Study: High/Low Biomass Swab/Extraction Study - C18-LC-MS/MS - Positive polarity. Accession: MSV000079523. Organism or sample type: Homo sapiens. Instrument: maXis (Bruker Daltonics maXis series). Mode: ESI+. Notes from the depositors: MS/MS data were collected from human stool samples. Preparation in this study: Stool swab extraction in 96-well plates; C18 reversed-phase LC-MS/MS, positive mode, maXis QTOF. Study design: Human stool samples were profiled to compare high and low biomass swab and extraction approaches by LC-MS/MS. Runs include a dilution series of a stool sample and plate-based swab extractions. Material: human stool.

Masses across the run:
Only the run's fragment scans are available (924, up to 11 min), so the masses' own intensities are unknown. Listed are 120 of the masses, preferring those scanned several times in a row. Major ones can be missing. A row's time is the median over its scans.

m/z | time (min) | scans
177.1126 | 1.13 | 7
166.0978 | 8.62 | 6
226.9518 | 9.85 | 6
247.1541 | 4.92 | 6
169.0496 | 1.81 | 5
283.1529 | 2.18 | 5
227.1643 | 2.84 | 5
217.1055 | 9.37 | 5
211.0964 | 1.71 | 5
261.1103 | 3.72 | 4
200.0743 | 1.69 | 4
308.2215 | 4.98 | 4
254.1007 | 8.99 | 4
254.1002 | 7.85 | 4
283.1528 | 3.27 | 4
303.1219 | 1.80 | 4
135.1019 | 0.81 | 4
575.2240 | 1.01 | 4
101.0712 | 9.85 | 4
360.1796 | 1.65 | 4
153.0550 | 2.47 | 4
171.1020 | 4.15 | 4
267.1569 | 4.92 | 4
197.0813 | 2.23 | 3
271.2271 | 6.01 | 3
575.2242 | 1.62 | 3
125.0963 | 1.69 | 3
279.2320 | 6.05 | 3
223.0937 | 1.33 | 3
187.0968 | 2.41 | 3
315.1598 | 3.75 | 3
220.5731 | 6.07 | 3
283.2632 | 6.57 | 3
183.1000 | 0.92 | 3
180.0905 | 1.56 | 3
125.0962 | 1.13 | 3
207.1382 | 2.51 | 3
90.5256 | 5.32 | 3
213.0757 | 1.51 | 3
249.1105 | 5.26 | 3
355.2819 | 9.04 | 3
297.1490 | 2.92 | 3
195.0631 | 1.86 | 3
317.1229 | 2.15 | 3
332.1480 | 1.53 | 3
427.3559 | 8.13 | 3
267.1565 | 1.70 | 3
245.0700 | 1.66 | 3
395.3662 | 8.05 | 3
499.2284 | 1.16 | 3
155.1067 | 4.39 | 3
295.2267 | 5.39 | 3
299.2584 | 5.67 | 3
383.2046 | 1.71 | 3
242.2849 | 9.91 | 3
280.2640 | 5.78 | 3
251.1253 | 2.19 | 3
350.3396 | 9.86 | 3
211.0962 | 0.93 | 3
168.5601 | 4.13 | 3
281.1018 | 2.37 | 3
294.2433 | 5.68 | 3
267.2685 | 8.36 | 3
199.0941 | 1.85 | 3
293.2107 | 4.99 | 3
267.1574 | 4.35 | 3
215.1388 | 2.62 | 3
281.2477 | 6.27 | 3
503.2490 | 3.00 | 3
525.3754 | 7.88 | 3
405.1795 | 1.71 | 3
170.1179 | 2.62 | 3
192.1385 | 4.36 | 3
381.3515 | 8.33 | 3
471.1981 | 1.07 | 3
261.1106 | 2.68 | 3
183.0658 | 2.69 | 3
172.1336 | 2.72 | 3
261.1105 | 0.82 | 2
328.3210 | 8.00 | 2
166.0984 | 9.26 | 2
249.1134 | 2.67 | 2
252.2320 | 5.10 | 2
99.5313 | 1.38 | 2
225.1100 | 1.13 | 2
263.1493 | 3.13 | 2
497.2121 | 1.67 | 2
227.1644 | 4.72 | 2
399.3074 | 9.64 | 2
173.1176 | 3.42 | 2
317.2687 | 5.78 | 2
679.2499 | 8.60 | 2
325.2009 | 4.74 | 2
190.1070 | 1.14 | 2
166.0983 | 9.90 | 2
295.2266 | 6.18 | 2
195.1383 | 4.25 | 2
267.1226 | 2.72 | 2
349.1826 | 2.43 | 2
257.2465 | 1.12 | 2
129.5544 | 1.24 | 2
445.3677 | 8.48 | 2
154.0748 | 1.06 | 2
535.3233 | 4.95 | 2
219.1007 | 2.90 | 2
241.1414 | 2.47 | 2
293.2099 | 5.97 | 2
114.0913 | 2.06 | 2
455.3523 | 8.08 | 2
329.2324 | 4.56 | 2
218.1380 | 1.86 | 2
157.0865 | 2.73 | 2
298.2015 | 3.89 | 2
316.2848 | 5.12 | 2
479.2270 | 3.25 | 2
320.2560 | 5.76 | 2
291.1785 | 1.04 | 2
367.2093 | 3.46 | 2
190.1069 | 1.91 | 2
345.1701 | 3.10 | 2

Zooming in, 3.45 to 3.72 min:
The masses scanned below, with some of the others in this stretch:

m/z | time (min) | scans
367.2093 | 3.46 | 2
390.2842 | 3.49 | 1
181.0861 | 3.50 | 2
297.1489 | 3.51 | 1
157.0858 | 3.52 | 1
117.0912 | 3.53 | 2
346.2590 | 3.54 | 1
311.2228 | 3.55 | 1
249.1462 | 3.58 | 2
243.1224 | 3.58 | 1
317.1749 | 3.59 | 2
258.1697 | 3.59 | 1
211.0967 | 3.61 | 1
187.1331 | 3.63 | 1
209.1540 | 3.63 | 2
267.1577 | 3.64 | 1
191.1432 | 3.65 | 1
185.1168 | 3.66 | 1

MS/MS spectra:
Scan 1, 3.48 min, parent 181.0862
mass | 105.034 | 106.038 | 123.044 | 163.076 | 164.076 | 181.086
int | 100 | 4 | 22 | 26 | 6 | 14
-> C10H13O3+; most likely C10H12O3 as [M+H]+. No structure assigned.
Assigned peaks: 181.086: C10H13O3+ precursor; 163.076: C10H11O2+; 123.044: C7H7O2+; 105.034: C7H5O+
Possible structures for C10H12O3 [M+H]+ (probability): 0.26 3-hydroxypropyl benzoate, O=C(OCCCO)c1ccccc1; 0.09 2-hydroxypropyl benzoate, CC(O)COC(=O)c1ccccc1; 0.65 none of these

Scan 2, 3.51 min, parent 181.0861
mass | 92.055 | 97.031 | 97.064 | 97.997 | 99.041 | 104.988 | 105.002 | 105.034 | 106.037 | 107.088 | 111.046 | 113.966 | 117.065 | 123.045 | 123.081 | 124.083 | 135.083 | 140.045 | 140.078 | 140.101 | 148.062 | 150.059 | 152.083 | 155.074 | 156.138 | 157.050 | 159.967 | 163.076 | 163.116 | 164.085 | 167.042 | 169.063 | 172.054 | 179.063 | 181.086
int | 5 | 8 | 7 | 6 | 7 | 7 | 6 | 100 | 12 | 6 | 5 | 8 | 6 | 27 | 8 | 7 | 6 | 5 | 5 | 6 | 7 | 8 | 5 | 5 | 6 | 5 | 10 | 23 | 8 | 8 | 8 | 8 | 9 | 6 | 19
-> C10H13O3+; most likely C10H12O3 as [M+H]+. No structure assigned.
Assigned peaks: 181.086: C10H13O3+ precursor; 163.076: C10H11O2+; 123.081: C8H11O+; 123.045: C7H7O2+; 105.034: C7H5O+; 97.064: C6H9O+
Possible structures for C10H12O3 [M+H]+ (probability): 0.38 2-hydroxypropyl benzoate, CC(O)COC(=O)c1ccccc1; 0.04 1-hydroxypropan-2-yl benzoate, CC(CO)OC(=O)c1ccccc1; 0.58 none of these

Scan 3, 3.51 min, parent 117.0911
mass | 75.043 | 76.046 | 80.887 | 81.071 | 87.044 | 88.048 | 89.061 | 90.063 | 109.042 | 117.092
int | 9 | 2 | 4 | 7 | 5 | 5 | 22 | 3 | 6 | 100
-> C6H13O2+; most likely C6H12O2 as [M+H]+. No structure assigned. Class: Fatty Acyls.
Assigned peaks: 117.092: C6H13O2+ precursor; 89.061: C4H9O2+; 87.044: C4H7O2+; 81.071: C6H9+; 75.043: C3H7O2+
Possible structures for C6H12O2 [M+H]+ (probability): 0.37 hexanoate, CCCCCC(=O)O; 0.07 4-Methylvaleric acid, CC(C)CCC(=O)O; 0.04 2-Methylvaleric Acid, CCCC(C)C(=O)O; 0.03 2,2-dimethylbutyric acid, CCC(C)(C)C(=O)O; 0.03 2-ethylbutyric acid, CCC(CC)C(=O)O; 0.46 none of these

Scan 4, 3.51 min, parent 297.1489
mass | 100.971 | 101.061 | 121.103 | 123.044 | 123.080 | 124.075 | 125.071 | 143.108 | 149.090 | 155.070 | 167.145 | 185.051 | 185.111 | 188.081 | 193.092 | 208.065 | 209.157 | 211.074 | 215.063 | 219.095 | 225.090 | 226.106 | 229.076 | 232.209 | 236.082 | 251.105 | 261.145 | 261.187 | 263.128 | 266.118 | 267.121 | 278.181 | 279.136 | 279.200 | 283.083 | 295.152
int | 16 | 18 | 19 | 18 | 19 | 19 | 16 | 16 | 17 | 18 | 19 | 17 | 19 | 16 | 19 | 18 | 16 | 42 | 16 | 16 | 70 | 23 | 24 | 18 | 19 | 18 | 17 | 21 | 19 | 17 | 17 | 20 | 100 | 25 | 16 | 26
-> Best ion formula, uncertain: C19H21O3+.

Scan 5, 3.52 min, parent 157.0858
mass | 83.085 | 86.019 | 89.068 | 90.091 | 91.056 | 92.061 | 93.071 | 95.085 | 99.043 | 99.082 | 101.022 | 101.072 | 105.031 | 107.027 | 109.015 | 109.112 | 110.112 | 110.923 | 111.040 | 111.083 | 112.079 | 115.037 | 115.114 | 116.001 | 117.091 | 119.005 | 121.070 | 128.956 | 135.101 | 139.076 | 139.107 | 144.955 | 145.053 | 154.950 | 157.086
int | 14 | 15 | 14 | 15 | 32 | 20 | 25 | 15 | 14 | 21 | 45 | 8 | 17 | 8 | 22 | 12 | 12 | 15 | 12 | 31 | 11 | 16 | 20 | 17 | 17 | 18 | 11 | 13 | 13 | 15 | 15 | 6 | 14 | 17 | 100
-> Best ion formula, uncertain: C8H13O3+. Some main peaks are unassigned, so the spectrum may be mixed.

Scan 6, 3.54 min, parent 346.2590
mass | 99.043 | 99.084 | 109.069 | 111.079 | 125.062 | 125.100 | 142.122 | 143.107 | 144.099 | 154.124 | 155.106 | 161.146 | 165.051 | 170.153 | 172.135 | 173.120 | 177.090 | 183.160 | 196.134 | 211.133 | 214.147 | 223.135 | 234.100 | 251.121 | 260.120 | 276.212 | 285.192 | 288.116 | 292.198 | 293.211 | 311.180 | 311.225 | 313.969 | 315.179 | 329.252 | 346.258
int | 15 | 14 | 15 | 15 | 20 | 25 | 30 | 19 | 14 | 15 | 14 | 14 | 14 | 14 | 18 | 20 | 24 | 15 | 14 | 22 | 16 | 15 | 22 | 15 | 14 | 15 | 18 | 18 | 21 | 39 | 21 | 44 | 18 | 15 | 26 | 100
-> Best ion formula, uncertain: C18H36NO5+. This scan alone may not settle the call. Some main peaks are unassigned, so the spectrum may be mixed.

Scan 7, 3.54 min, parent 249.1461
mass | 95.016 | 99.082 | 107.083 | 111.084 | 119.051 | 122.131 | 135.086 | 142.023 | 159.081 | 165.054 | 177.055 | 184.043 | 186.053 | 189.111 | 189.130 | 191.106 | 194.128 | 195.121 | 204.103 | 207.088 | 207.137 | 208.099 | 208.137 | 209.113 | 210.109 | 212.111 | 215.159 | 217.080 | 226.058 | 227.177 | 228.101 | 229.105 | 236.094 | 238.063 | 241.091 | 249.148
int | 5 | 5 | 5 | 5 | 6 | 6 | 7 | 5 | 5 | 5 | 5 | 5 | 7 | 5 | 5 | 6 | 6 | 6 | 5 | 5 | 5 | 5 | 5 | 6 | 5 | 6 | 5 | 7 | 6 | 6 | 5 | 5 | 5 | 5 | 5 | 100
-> The ion is C13H22NaO3+. Another ion of the same compound would help confirm this.

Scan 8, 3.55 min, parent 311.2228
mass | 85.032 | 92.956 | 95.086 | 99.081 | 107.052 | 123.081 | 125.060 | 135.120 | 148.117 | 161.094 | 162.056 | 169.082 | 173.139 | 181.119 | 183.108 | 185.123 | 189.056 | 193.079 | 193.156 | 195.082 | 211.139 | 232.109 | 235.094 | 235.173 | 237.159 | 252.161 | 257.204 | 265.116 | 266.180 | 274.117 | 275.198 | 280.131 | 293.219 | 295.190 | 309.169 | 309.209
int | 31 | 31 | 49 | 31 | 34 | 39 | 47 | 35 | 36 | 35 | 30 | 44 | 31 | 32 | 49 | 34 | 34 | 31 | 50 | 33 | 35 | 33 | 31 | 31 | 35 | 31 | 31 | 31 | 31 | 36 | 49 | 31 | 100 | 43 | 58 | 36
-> Best ion formula, uncertain: C18H31O4+. This scan alone may not settle the call. Some main peaks are unassigned, so the spectrum may be mixed.

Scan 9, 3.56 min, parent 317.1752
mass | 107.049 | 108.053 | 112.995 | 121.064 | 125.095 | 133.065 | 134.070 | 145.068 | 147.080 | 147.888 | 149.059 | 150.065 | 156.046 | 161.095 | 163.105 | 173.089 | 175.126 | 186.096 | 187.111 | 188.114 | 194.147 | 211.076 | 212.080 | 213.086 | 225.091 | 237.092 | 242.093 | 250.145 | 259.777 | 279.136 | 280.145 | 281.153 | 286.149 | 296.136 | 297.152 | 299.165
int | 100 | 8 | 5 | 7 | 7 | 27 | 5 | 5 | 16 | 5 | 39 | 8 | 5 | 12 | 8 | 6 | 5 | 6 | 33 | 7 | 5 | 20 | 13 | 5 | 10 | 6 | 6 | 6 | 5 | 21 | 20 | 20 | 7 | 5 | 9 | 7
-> C19H25O4+; most likely C19H24O4 as [M+H]+. No structure assigned.
Assigned peaks: 299.165: C19H23O3+; 281.153: C19H21O2+; 237.092: C16H13O2+; 187.111: C13H15O+; 161.095: C11H13O+; 149.059: C9H9O2+; 147.080: C10H11O+; 133.065: C9H9O+; 125.095: C8H13O+; 121.064: C8H9O+; 107.049: C7H7O+

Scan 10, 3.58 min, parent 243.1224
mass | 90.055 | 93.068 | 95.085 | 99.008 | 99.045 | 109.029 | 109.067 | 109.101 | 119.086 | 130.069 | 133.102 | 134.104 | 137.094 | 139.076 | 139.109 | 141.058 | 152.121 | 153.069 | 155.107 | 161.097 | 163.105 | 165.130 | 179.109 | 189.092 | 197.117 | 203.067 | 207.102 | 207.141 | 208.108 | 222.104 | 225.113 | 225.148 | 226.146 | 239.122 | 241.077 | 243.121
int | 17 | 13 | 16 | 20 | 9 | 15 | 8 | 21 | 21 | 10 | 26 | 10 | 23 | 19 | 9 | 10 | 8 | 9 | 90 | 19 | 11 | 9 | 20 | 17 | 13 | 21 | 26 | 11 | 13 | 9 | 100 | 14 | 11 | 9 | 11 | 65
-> Best ion formula, uncertain: C12H19O5+.
Assigned peaks: 243.121: C12H19O5+ precursor; 225.113: C12H17O4+; 207.102: C12H15O3+; 197.117: C11H17O3+; 189.092: C12H13O2+; 179.109: C11H15O2+; 161.097: C11H13O+; 155.107: C9H15O2+; 153.069: C12H9+; 139.076: C8H11O2+; 133.102: C10H13+; 119.086: C9H11+; 109.101: C8H13+; 109.029: C6H5O2+; 99.045: C5H7O2+; 99.008: C4H3O3+; 95.085: C7H11+

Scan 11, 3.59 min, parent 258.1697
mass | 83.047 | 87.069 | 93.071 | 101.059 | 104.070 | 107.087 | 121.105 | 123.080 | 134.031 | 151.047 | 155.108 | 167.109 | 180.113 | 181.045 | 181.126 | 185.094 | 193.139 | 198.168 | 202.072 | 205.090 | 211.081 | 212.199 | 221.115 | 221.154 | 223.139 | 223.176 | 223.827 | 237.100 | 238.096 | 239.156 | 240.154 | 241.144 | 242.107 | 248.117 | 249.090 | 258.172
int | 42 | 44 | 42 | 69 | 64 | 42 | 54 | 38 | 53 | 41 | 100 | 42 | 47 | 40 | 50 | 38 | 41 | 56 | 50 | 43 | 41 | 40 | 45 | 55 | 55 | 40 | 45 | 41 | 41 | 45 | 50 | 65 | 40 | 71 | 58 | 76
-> Best ion formula, uncertain: C13H24NO4+. Some main peaks are unassigned, so the spectrum may be mixed.

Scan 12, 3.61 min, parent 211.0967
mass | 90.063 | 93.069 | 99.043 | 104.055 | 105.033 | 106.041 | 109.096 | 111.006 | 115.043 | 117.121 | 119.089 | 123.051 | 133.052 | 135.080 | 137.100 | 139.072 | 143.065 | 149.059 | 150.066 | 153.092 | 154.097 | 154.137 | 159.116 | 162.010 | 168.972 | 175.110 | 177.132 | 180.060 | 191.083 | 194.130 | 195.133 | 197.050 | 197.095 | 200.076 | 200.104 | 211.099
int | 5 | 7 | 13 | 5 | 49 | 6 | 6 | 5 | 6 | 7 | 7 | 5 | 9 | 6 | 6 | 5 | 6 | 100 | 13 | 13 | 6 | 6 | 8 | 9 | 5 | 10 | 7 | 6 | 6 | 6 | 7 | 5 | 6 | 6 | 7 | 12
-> C11H15O4+; most likely C11H14O4 as [M+H]+. No structure assigned.
Assigned peaks: 211.099: C11H15O4+ precursor; 153.092: C9H13O2+; 149.059: C9H9O2+; 135.080: C9H11O+; 111.006: C5H3O3+; 105.033: C7H5O+; 99.043: C5H7O2+; 93.069: C7H9+
Possible structures for C11H14O4 [M+H]+ (probability): 0.38 2-(2-Hydroxyethoxy)ethyl benzoate, O=C(OCCOCCO)c1ccccc1; 0.62 none of these

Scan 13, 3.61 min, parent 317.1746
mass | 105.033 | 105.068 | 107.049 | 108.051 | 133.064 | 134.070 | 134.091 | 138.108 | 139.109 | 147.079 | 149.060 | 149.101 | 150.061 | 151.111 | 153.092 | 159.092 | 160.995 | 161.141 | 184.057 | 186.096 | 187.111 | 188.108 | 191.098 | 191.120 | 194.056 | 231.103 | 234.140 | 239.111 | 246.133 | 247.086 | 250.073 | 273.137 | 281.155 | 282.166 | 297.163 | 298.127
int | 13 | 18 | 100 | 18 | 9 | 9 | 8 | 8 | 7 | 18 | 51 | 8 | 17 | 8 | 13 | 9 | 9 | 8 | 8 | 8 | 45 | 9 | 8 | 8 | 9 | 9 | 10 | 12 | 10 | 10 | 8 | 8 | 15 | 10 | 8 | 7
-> Best ion formula, uncertain: C19H25O4+.
Assigned peaks: 281.155: C19H21O2+; 231.103: C14H15O3+; 187.111: C13H15O+; 153.092: C9H13O2+; 151.111: C10H15O+; 149.060: C9H9O2+; 133.064: C9H9O+; 107.049: C7H7O+; 105.033: C7H5O+

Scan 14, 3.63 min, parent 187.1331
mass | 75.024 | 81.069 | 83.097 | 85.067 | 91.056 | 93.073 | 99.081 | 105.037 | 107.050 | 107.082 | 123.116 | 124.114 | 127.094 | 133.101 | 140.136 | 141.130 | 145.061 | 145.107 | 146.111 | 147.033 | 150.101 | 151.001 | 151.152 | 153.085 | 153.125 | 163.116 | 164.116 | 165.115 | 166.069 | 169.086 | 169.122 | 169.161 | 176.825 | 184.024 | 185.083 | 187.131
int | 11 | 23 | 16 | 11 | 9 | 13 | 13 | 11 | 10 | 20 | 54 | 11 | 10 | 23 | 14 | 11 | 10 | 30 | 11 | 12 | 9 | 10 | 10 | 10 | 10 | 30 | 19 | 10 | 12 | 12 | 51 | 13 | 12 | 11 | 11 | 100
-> The ion is C10H19O3+.

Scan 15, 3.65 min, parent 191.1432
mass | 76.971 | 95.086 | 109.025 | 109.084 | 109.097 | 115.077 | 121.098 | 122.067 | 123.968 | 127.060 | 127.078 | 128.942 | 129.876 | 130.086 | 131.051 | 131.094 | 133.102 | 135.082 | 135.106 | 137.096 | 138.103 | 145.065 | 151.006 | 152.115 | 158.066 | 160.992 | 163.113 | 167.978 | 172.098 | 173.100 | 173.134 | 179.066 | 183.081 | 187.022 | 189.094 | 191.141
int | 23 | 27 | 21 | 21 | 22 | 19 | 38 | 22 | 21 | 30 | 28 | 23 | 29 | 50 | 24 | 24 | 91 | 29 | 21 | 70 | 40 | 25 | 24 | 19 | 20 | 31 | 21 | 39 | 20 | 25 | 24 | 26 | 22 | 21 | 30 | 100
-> Neutral losses: C2H4 to 163.113. By mass alone: 133.102 C10H13+, 95.086 C7H11+.

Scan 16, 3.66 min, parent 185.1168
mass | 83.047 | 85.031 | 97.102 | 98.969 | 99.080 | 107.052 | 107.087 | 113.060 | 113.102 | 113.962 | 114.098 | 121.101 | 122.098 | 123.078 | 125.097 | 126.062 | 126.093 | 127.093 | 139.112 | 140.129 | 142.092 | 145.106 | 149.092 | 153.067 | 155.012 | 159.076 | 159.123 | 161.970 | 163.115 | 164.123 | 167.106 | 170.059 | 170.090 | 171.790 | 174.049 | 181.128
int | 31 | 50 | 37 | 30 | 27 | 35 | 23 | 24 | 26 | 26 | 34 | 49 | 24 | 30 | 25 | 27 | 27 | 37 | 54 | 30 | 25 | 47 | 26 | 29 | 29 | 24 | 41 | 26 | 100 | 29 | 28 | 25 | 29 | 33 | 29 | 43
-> Best ion formula, uncertain: C10H17O3+. Some main peaks are unassigned, so the spectrum may be mixed.

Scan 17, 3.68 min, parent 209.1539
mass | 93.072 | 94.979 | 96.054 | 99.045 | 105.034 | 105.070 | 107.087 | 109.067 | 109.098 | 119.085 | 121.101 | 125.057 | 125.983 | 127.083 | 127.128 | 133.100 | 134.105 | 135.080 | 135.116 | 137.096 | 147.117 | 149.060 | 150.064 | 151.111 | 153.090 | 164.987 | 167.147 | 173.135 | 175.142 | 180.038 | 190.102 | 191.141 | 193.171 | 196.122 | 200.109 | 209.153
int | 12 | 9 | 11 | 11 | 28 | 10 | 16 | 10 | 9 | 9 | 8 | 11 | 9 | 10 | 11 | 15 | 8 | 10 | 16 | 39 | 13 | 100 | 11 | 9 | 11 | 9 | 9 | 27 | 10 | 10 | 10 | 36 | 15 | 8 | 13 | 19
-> The ion is C13H21O2+.

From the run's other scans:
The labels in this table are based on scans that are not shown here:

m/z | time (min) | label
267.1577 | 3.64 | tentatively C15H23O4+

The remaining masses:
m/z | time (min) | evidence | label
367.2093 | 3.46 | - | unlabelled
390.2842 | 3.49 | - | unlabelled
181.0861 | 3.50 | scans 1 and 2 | probably C10H12O3 [M+H]+
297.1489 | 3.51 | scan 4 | tentatively C19H21O3+
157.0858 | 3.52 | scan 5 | tentatively C8H13O3+ (the spectrum may be mixed)
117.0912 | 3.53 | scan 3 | probably C6H12O2 [M+H]+
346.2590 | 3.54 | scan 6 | tentatively C18H36NO5+ (the spectrum may be mixed)
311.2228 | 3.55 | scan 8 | tentatively C18H31O4+ (the spectrum may be mixed)
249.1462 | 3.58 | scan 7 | probably C13H22NaO3+
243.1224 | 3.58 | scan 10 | tentatively C12H19O5+
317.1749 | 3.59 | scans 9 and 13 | probably C19H24O4 [M+H]+
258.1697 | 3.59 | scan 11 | tentatively C13H24NO4+ (the spectrum may be mixed)
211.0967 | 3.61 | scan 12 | probably C11H14O4 [M+H]+
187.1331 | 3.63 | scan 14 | probably C10H19O3+
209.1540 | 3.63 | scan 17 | probably C13H21O2+
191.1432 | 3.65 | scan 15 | unlabelled
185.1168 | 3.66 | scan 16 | tentatively C10H17O3+ (the spectrum may be mixed)